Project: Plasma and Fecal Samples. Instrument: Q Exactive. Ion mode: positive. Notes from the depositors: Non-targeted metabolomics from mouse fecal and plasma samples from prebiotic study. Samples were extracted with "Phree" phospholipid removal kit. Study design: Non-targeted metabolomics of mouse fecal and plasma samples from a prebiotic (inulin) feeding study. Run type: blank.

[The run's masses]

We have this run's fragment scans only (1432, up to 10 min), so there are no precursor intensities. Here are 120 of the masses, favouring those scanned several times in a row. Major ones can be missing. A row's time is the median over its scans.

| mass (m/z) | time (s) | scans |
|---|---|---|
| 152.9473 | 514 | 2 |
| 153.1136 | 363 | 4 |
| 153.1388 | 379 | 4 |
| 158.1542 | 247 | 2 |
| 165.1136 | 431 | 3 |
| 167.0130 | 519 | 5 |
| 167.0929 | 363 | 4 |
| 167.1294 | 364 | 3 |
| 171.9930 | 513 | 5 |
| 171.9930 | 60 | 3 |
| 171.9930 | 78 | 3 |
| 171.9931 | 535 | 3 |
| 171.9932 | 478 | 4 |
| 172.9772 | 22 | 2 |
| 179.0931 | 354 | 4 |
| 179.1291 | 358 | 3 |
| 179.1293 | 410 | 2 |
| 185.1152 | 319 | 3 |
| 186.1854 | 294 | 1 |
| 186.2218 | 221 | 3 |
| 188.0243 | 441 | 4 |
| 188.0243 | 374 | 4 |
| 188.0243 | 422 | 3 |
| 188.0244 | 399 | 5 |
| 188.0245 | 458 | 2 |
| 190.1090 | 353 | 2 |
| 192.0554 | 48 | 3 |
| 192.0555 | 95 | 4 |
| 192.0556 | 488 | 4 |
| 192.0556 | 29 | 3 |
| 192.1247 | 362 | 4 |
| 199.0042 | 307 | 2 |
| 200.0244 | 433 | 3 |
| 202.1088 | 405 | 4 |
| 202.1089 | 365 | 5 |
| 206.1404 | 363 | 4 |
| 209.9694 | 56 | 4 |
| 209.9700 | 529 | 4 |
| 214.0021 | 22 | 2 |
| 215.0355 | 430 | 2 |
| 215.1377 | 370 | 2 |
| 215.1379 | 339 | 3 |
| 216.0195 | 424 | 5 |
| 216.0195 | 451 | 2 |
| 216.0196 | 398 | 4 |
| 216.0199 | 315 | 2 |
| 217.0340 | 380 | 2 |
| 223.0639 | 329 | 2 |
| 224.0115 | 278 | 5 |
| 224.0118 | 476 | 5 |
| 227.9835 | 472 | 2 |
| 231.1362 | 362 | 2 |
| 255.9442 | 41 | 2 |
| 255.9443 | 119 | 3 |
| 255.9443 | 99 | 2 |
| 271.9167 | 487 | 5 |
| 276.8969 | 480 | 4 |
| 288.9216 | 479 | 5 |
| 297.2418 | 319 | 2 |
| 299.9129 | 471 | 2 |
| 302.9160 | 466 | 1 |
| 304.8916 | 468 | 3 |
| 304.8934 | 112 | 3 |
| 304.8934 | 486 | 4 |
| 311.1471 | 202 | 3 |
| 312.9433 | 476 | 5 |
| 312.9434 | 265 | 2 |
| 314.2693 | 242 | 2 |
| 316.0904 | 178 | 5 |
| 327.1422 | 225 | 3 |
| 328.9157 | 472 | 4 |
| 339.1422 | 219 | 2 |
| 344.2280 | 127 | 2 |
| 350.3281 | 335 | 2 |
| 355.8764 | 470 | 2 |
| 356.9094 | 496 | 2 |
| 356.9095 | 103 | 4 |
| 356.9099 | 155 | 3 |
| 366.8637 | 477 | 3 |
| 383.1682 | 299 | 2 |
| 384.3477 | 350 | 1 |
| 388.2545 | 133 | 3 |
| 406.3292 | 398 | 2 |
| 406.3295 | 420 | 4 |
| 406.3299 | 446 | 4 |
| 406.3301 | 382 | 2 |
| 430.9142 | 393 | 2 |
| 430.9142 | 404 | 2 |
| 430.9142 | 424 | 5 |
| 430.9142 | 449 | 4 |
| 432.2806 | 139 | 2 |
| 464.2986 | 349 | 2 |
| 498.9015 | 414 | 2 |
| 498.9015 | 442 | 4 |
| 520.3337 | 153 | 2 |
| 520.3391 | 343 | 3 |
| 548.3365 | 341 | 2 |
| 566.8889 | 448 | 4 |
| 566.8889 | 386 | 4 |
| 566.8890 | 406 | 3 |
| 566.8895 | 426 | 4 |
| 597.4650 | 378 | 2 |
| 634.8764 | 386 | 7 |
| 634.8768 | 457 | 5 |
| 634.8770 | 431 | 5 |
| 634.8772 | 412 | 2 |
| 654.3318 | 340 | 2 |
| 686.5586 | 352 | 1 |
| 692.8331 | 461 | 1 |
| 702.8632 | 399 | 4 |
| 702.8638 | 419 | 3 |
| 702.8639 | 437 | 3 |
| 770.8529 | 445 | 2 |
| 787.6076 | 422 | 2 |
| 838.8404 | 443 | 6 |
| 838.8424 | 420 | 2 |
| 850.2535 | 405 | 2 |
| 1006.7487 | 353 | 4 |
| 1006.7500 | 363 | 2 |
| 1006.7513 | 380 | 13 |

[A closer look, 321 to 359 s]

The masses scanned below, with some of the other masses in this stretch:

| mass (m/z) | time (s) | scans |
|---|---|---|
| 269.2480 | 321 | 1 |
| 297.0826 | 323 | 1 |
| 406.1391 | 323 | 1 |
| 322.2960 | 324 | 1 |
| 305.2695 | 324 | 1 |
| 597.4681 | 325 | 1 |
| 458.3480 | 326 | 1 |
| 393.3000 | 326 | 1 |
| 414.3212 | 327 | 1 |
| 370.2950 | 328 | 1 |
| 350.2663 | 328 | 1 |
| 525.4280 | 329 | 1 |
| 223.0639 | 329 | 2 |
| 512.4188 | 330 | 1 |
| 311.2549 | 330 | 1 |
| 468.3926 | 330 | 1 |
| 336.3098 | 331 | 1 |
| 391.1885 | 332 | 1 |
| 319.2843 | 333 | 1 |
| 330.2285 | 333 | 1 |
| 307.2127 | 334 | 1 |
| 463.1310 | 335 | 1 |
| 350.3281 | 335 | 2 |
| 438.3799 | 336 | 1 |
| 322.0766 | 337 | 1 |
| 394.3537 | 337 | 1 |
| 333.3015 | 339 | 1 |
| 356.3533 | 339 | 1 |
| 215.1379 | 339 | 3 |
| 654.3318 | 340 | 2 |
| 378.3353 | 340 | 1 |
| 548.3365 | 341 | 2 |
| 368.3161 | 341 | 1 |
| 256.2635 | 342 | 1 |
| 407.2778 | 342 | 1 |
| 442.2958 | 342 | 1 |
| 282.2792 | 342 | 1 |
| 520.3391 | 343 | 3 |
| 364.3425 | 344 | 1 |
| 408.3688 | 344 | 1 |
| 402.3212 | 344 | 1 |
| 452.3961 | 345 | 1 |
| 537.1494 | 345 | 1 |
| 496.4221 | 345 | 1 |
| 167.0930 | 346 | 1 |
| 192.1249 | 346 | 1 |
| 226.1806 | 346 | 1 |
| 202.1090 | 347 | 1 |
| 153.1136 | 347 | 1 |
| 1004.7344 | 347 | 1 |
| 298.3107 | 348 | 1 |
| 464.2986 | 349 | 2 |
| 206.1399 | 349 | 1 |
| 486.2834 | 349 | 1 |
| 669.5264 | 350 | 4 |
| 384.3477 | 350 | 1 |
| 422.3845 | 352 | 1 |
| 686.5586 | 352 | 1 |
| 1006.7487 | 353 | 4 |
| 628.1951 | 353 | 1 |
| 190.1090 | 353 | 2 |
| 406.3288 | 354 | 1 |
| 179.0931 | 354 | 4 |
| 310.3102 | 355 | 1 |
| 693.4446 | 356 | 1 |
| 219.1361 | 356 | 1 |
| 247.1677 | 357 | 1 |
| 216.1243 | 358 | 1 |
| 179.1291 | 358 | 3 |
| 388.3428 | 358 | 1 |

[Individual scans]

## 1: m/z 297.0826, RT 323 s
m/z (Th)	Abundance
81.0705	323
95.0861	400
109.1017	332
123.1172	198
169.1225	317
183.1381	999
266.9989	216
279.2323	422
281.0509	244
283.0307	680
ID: No confident formula. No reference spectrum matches.

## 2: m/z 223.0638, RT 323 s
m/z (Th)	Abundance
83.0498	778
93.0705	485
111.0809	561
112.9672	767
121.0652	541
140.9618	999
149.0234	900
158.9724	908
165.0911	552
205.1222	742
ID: No confident formula. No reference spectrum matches.

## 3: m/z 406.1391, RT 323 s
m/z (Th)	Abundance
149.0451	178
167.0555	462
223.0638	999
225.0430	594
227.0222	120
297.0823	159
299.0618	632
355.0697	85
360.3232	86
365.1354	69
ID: Likely siloxane background ion. (p = 0.95)

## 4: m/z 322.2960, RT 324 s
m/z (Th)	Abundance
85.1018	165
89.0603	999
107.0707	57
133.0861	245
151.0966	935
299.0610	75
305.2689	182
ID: [M+NH4]+ of C17H36O4; a weak lead is 2-[2-(2-undecoxyethoxy)ethoxy]ethanol, CCCCCCCCCCCOCCOCCOCCO or something close to it. (p = 0.69). Likely class: Organooxygen compounds.
Peak assignments:
85.1018 C6H13+
107.0707 C4H11O3+
151.0966 C6H15O4+ (loss of C11H25N)
305.2689 C17H37O4+ (loss of NH3)

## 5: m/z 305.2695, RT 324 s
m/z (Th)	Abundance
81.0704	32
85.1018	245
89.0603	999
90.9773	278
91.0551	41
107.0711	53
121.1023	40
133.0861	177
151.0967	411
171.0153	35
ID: Appears at about the same time as scan 4, and together they fit one molecule, C17H36O4, as [M+NH4]+ there and [M+H]+ here. [M+H]+ of C17H36O4; a weak lead is 2-[2-(2-undecoxyethoxy)ethoxy]ethanol, CCCCCCCCCCCOCCOCCOCCO or something close to it. (p = 0.62). Likely class: Organooxygen compounds.
Peak assignments:
85.1018 C6H13+
91.0551 C7H7+
107.0711 C4H11O3+ (loss of C13H26O)
151.0967 C6H15O4+ (loss of C11H22)

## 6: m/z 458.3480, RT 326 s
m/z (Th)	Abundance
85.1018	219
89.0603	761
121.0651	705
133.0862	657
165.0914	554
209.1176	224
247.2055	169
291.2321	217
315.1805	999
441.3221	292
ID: Likely formula C25H44O6 ([M+NH4]+, ion C25H48NO6+). (p = 1.00). Likely class: Benzene and substituted derivatives.
Structure candidates for C25H44O6 [M+NH4]+, most likely first:
CCCCCCC(C)(C)c1ccc(OCCOCCOCCOCCOCCO)cc1 0.28
CCCCCCCCCc1ccc(OCCOCCOCCOCCOCCO)cc1 0.14
other 0.58
Peak assignments:
85.1018 C6H13+
121.0651 C8H9O+
165.0914 C10H13O2+
209.1176 C12H17O3+
247.2055 C17H27O+
315.1805 C16H27O6+ (loss of C9H21N)
441.3221 C25H45O6+ (loss of NH3)

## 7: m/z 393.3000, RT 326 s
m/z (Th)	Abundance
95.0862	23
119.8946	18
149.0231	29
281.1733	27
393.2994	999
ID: Ion formula C24H41O4+; adduct and structure open. (p = 0.92).
Peak assignments:
95.0862 C7H11+
149.0231 C8H5O3+
393.2994 C24H41O4+ precursor

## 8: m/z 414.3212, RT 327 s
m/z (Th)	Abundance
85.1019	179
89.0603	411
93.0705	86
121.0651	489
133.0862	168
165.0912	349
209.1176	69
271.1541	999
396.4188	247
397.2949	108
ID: Likely formula C23H40O5 ([M+NH4]+, ion C23H44NO5+). (p = 0.98).
Peak assignments:
85.1019 C6H13+
93.0705 C7H9+
121.0651 C8H9O+
165.0912 C10H13O2+
209.1176 C12H17O3+
271.1541 C14H23O5+ (loss of C9H21N)
397.2949 C23H41O5+ (loss of NH3)

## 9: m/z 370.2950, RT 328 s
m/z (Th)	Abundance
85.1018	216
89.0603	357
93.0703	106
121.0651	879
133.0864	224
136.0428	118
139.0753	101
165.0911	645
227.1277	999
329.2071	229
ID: Likely formula C21H36O4 ([M+NH4]+, ion C21H40NO4+). (p = 0.96). Likely class: Phenol ethers.
Structure candidates for C21H36O4 [M+NH4]+, most likely first:
CCCCCCC(C)(C)c1ccc(OCCOCCOCCO)cc1 0.29
other 0.71
Peak assignments:
85.1018 C6H13+
93.0703 C7H9+
121.0651 C8H9O+
139.0753 C8H11O2+
165.0911 C10H13O2+
227.1277 C12H19O4+ (loss of C9H21N)

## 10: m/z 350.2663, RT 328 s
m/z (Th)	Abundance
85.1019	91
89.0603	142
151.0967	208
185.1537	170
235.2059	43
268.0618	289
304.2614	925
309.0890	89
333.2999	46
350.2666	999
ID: Losses from the precursor: CH2O2 to 304.2614. No confident formula. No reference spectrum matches.

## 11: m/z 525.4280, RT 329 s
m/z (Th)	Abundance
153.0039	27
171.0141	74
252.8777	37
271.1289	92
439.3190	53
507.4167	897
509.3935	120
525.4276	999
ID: Ranked ion formulas (unconfirmed): C30H57N2O5+ 0.46. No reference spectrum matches.

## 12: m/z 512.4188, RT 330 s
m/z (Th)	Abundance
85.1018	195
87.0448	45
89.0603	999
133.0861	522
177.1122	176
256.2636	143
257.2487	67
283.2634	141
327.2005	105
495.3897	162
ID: [M+NH4]+ of C26H54O8; a weak lead is Dodecylheptaglycol, CCCCCCCCCCCCOCCOCCOCCOCCOCCOCCOCCO or something close to it. (p = 0.69). Likely class: Organooxygen compounds.
Peak assignments:
85.1018 C6H13+
87.0448 C4H7O2+
89.0603 C4H9O2+
133.0861 C6H13O3+
177.1122 C8H17O4+
256.2636 C16H34NO+
257.2487 C16H33O2+
495.3897 C26H55O8+ (loss of NH3)

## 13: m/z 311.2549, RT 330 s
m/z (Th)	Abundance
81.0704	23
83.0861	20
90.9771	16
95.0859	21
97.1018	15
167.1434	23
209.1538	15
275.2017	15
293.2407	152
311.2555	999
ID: No confident formula. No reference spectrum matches.

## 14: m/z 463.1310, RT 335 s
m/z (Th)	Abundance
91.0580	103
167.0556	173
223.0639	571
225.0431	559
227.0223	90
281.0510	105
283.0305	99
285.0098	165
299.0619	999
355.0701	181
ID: C23H25F3N2O5S, [M+H-2H2O]+, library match (level 2). SMILES CC1CN(c2ccc(OC(F)(F)F)cc2)CC(C)N1S(=O)(=O)c1cccc2c1CC(C(=O)O)C2 Regioisomers cannot be ruled out by MS2.
Peak assignments:
91.0580 C4H11S+
281.0510 C16H11NO2S+•
299.0619 C16H13NO3S+•
355.0701 C19H10F3N2O2+

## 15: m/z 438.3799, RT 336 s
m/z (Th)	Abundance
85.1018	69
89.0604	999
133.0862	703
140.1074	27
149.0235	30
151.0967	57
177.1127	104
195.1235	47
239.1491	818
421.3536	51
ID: Likely formula C23H48O6 ([M+NH4]+, ion C23H52NO6+). (p = 0.95). Likely class: Organooxygen compounds.
Structure candidates for C23H48O6 [M+NH4]+, most likely first:
2-[2-[2-[2-(2-tridecoxyethoxy)ethoxy]ethoxy]ethoxy]ethanol, CCCCCCCCCCCCCOCCOCCOCCOCCOCCO 0.22
CCCCCCCCCCCC(C)OCCOCCOCCOCCOCCO (in silico) 0.05
other 0.73
Peak assignments:
85.1018 C6H13+
151.0967 C6H15O4+
195.1235 C8H19O5+
239.1491 C10H23O6+ (loss of C13H29N)
421.3536 C23H49O6+ (loss of NH3)

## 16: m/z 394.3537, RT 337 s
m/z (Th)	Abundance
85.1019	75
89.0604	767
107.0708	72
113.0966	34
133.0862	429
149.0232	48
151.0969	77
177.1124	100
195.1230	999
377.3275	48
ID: Likely formula C21H44O5 ([M+NH4]+, ion C21H48NO5+). (p = 0.98). Likely class: Organooxygen compounds.
Structure candidates for C21H44O5 [M+NH4]+, most likely first:
2-[2-[2-(2-tridecoxyethoxy)ethoxy]ethoxy]ethanol, CCCCCCCCCCCCCOCCOCCOCCOCCO 0.13
2-[2-[2-(2-tridecan-7-yloxyethoxy)ethoxy]ethoxy]ethanol, CCCCCCC(CCCCCC)OCCOCCOCCOCCO 0.06
CCCCCCCCCCCC(C)OCCOCCOCCOCCO (in silico) 0.04
other 0.77
Peak assignments:
85.1019 C6H13+
107.0708 C4H11O3+
151.0969 C6H15O4+
195.1230 C8H19O5+ (loss of C13H29N)
377.3275 C21H45O5+ (loss of NH3)

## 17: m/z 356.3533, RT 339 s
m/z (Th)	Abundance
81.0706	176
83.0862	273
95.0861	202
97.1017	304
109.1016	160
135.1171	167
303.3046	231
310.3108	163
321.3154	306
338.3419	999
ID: Ion formula C22H46NO2+; adduct and structure open. (p = 1.00). Likely class: Fatty Acyls.
Peak assignments:
81.0706 C6H9+
83.0862 C6H11+
95.0861 C7H11+
97.1017 C7H13+
109.1016 C8H13+
135.1171 C10H15+
303.3046 C22H39+ (loss of 2 H2O + NH3)
310.3108 C20H40NO+ (loss of C2H6O)
321.3154 C22H41O+ (loss of H2O + NH3)
338.3419 C22H44NO+ (loss of H2O)

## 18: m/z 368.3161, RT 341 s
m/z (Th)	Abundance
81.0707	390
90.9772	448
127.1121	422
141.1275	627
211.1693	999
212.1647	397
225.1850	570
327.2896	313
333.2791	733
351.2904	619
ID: Ion formula C22H42NO3+; adduct and structure open. (p = 0.99).
Peak assignments:
81.0707 C6H9+
127.1121 C8H15O+
141.1275 C9H17O+
211.1693 C13H23O2+ (loss of C9H19NO)
212.1647 C12H22NO2+ (loss of C10H20O)
225.1850 C14H25O2+ (loss of C8H17NO)
327.2896 C20H39O3+ (loss of C2H3N)
333.2791 C22H37O2+ (loss of H2O + NH3)
351.2904 C22H39O3+ (loss of NH3)

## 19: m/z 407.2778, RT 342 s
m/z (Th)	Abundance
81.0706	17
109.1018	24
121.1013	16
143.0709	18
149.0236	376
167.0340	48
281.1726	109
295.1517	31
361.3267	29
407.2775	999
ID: Best ion formula, uncertain: C22H40NaO5+. Another ion of the same compound would help confirm this.

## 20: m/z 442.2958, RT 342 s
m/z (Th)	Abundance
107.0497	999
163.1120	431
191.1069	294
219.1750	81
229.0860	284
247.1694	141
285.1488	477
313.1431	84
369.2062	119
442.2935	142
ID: Likely formula C27H36O4 ([M+NH4]+, ion C27H40NO4+). (p = 0.92).
Peak assignments:
107.0497 C7H7O+
163.1120 C11H15O+
191.1069 C12H15O2+
219.1750 C15H23O+
229.0860 C14H13O3+
247.1694 C16H23O2+ (loss of C11H17NO2)
285.1488 C18H21O3+ (loss of C9H19NO)
369.2062 C23H29O4+ (loss of C4H11N)
442.2935 C27H40NO4+ precursor

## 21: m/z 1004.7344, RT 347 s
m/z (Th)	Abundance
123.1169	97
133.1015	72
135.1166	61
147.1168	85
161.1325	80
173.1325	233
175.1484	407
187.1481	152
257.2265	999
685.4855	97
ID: No confident formula. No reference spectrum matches.

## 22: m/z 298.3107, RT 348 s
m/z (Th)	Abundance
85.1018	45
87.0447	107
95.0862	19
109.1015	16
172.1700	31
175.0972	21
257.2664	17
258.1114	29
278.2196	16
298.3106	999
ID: Best ion formula, uncertain: C19H40NO+.

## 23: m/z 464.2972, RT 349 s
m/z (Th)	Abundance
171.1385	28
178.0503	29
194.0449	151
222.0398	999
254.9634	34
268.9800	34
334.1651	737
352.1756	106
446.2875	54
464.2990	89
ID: Ranked ion formulas (unconfirmed): C24H43NNaO6+ 0.16. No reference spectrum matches.

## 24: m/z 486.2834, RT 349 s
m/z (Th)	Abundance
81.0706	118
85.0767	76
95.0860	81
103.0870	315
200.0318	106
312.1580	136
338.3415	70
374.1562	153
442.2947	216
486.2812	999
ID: Losses from the precursor: CO2 to 442.2947. No confident formula. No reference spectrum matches.

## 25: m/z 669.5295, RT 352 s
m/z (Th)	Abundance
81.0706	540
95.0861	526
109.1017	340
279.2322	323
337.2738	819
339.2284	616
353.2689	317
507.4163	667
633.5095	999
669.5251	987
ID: Losses from the precursor: 2 H2O to 633.5095. No confident formula. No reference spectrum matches.

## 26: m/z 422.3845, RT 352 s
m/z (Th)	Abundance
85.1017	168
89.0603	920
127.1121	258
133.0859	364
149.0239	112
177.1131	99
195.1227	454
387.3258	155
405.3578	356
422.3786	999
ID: Losses from the precursor: NH3 to 405.3578. No confident formula. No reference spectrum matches.

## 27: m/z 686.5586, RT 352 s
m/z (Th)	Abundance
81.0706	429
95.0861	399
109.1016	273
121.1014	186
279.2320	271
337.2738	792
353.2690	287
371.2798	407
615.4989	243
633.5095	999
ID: Best ion formula, uncertain: C39H76NO8+.
Peak assignments:
81.0706 C6H9+
95.0861 C7H11+
109.1016 C8H13+
121.1014 C9H13+
279.2320 C18H31O2+
337.2738 C21H37O3+
353.2690 C21H37O4+
371.2798 C21H39O5+
615.4989 C39H67O5+
633.5095 C39H69O6+ (loss of 2 H2O + NH3)

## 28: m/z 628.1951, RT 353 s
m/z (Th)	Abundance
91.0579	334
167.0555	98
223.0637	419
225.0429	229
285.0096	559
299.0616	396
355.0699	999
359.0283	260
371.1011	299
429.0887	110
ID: Likely siloxane background ion. (p = 0.95)

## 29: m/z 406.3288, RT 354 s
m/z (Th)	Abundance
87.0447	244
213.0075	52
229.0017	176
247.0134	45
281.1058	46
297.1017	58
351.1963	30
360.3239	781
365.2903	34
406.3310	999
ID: Best ion formula, uncertain: C23H45NNaO3+. Another ion of the same compound would help confirm this. (p = 0.62).
Peak assignments:
87.0447 C4H7O2+
360.3239 C22H43NNaO+ (loss of CH2O2)
406.3310 C23H45NNaO3+ precursor

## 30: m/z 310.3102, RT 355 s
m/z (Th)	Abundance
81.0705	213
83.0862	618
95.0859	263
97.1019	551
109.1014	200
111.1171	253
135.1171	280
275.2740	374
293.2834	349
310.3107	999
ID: Likely formula C20H39NO ([M+H]+, ion C20H40NO+). (p = 0.81).
Peak assignments:
81.0705 C6H9+
83.0862 C6H11+
95.0859 C7H11+
97.1019 C7H13+
109.1014 C8H13+
111.1171 C8H15+ (loss of C12H25NO)
135.1171 C10H15+
275.2740 C20H35+ (loss of H2O + NH3)
310.3107 C20H40NO+ precursor

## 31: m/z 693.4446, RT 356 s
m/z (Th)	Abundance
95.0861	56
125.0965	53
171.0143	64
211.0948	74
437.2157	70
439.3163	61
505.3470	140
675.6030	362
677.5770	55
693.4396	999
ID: No confident formula. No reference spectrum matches.

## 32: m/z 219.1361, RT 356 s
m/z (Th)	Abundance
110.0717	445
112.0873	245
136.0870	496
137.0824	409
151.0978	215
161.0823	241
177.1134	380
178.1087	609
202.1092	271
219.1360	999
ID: Best ion formula, uncertain: C10H15N6+. (p = 0.74).
Peak assignments:
110.0717 C5H8N3+ (loss of C5H7N3)
112.0873 C5H10N3+ (loss of C5H5N3)
136.0870 C7H10N3+ (loss of C3H5N3)
137.0824 C6H9N4+ (loss of C4H6N2)
151.0978 C7H11N4+ (loss of C3H4N2)
161.0823 C8H9N4+ (loss of C2H6N2)
178.1087 C8H12N5+ (loss of C2H3N)
202.1092 C10H12N5+ (loss of NH3)
219.1360 C10H15N6+ precursor

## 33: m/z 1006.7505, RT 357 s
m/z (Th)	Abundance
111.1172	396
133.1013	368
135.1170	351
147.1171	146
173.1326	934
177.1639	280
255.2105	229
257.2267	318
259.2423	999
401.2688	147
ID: No confident formula. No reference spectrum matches.

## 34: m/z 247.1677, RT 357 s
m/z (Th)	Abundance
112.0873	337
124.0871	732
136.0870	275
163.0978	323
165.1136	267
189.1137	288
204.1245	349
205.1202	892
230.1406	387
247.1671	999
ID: Best ion formula, uncertain: C12H19N6+. (p = 0.75).
Peak assignments:
112.0873 C5H10N3+ (loss of C7H9N3)
124.0871 C6H10N3+ (loss of C6H9N3)
136.0870 C7H10N3+ (loss of C5H9N3)
163.0978 C8H11N4+ (loss of C4H8N2)
165.1136 C8H13N4+ (loss of C4H6N2)
189.1137 C10H13N4+ (loss of C2H6N2)
204.1245 C10H14N5+ (loss of C2H5N)
205.1202 C9H13N6+ (loss of C3H6)
230.1406 C12H16N5+ (loss of NH3)
247.1671 C12H19N6+ precursor

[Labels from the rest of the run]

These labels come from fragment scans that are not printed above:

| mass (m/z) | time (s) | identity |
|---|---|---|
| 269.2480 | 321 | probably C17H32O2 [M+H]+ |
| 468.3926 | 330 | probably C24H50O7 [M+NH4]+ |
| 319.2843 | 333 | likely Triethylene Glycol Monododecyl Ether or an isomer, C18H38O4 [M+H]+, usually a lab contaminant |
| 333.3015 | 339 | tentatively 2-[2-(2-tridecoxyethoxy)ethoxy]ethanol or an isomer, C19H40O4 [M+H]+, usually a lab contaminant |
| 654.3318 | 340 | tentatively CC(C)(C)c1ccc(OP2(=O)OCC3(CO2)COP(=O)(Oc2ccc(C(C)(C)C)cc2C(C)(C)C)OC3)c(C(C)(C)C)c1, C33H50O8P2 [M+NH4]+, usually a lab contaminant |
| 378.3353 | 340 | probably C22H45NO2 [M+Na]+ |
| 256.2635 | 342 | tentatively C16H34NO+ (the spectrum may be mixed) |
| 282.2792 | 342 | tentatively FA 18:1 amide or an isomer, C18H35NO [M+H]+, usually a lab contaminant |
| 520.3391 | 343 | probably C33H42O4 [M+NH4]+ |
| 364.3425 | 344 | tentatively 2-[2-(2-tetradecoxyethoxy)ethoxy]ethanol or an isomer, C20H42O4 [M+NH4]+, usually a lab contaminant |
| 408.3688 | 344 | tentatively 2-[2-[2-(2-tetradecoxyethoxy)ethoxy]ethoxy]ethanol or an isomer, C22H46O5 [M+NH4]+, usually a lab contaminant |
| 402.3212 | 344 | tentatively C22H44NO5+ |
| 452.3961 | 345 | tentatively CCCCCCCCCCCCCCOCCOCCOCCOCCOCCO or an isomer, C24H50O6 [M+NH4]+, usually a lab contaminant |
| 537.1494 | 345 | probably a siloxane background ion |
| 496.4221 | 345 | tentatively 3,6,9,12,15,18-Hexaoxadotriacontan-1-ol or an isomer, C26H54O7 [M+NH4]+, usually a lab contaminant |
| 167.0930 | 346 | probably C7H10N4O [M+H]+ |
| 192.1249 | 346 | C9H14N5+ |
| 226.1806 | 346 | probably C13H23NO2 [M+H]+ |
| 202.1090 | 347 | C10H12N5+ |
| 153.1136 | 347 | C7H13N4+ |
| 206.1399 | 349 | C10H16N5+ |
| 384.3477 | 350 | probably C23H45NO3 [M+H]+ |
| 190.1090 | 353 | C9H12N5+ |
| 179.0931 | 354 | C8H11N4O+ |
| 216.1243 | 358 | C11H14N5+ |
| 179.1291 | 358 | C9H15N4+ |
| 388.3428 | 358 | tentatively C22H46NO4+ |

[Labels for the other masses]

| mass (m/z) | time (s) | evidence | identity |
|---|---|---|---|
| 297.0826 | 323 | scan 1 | unassigned |
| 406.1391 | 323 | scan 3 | probably a siloxane background ion |
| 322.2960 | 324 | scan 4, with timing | probably [M+NH4]+ of the molecule that gives 305.2695 (tentatively 2-[2-(2-undecoxyethoxy)ethoxy]ethanol or an isomer), usually a lab contaminant |
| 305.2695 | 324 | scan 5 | tentatively 2-[2-(2-undecoxyethoxy)ethoxy]ethanol or an isomer, C17H36O4 [M+H]+, usually a lab contaminant |
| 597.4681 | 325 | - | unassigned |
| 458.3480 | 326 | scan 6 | probably C25H44O6 [M+NH4]+ |
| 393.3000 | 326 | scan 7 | C24H41O4+ |
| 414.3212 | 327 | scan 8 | probably C23H40O5 [M+NH4]+ |
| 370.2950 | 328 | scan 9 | probably C21H36O4 [M+NH4]+ |
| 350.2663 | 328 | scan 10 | unassigned |
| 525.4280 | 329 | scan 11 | unassigned |
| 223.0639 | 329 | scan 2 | unassigned |
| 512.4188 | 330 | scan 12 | tentatively Dodecylheptaglycol or an isomer, C26H54O8 [M+NH4]+, usually a lab contaminant |
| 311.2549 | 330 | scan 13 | unassigned |
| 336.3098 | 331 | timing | probably [M+NH4]+ of the molecule that gives 319.2843 (likely Triethylene Glycol Monododecyl Ether or an isomer), usually a lab contaminant |
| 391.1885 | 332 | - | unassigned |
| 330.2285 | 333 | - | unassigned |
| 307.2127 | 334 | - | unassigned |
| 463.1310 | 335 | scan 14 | putatively CC1CN(c2ccc(OC(F)(F)F)cc2)CC(C)N1S(=O)(=O)c1cccc2c1CC(C(=O)O)C2, C23H25F3N2O5S [M+H-2H2O]+ |
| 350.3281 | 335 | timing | probably [M+NH4]+ of the molecule that gives 333.3015 (tentatively 2-[2-(2-tridecoxyethoxy)ethoxy]ethanol or an isomer), usually a lab contaminant |
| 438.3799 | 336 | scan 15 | probably C23H48O6 [M+NH4]+ |
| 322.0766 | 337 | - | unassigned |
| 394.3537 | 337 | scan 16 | probably C21H44O5 [M+NH4]+ |
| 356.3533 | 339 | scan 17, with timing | probably [M+H]+ of the molecule that gives 378.3353 (C22H45NO2) |
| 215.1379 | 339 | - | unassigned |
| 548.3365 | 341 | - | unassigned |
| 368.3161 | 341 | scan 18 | C22H42NO3+ |
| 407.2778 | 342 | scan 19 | tentatively C22H40NaO5+ |
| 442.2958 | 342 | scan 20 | probably C27H36O4 [M+NH4]+ |
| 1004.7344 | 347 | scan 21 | unassigned |
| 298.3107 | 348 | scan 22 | tentatively C19H40NO+ |
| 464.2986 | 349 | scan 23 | unassigned |
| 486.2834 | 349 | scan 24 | unassigned |
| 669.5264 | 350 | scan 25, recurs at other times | unassigned (perhaps background, or a peak's tail) |
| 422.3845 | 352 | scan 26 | unassigned |
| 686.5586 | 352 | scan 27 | tentatively C39H76NO8+ |
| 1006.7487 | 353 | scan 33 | unassigned |
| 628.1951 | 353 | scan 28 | probably a siloxane background ion |
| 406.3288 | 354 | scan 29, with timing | probably [M+Na]+ of the molecule that gives 384.3477 (C23H45NO3) |
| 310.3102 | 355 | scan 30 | probably C20H39NO [M+H]+ |
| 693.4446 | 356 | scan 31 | unassigned |
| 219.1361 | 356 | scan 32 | tentatively C10H15N6+ |
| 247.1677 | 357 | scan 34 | tentatively C12H19N6+ |

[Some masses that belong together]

- At 324 s, 2 masses probably come from one molecule, tentatively 2-[2-(2-undecoxyethoxy)ethoxy]ethanol or an isomer (C17H36O4), usually a lab contaminant: 305.2695 [M+H]+ and 322.2960 [M+NH4]+.
- At 333 s, 2 masses probably come from one molecule, likely Triethylene Glycol Monododecyl Ether or an isomer (C18H38O4), usually a lab contaminant: 319.2843 [M+H]+ and 336.3098 [M+NH4]+.
- At 339 s, 2 masses probably come from one molecule, tentatively 2-[2-(2-tridecoxyethoxy)ethoxy]ethanol or an isomer (C19H40O4), usually a lab contaminant: 333.3015 [M+H]+ and 350.3281 [M+NH4]+.
- At 340 s, 2 masses probably come from one molecule, C22H45NO2: 378.3353 [M+Na]+ and 356.3533 [M+H]+.
- At 350 s, 2 masses probably come from one molecule, C23H45NO3: 384.3477 [M+H]+ and 406.3288 [M+Na]+.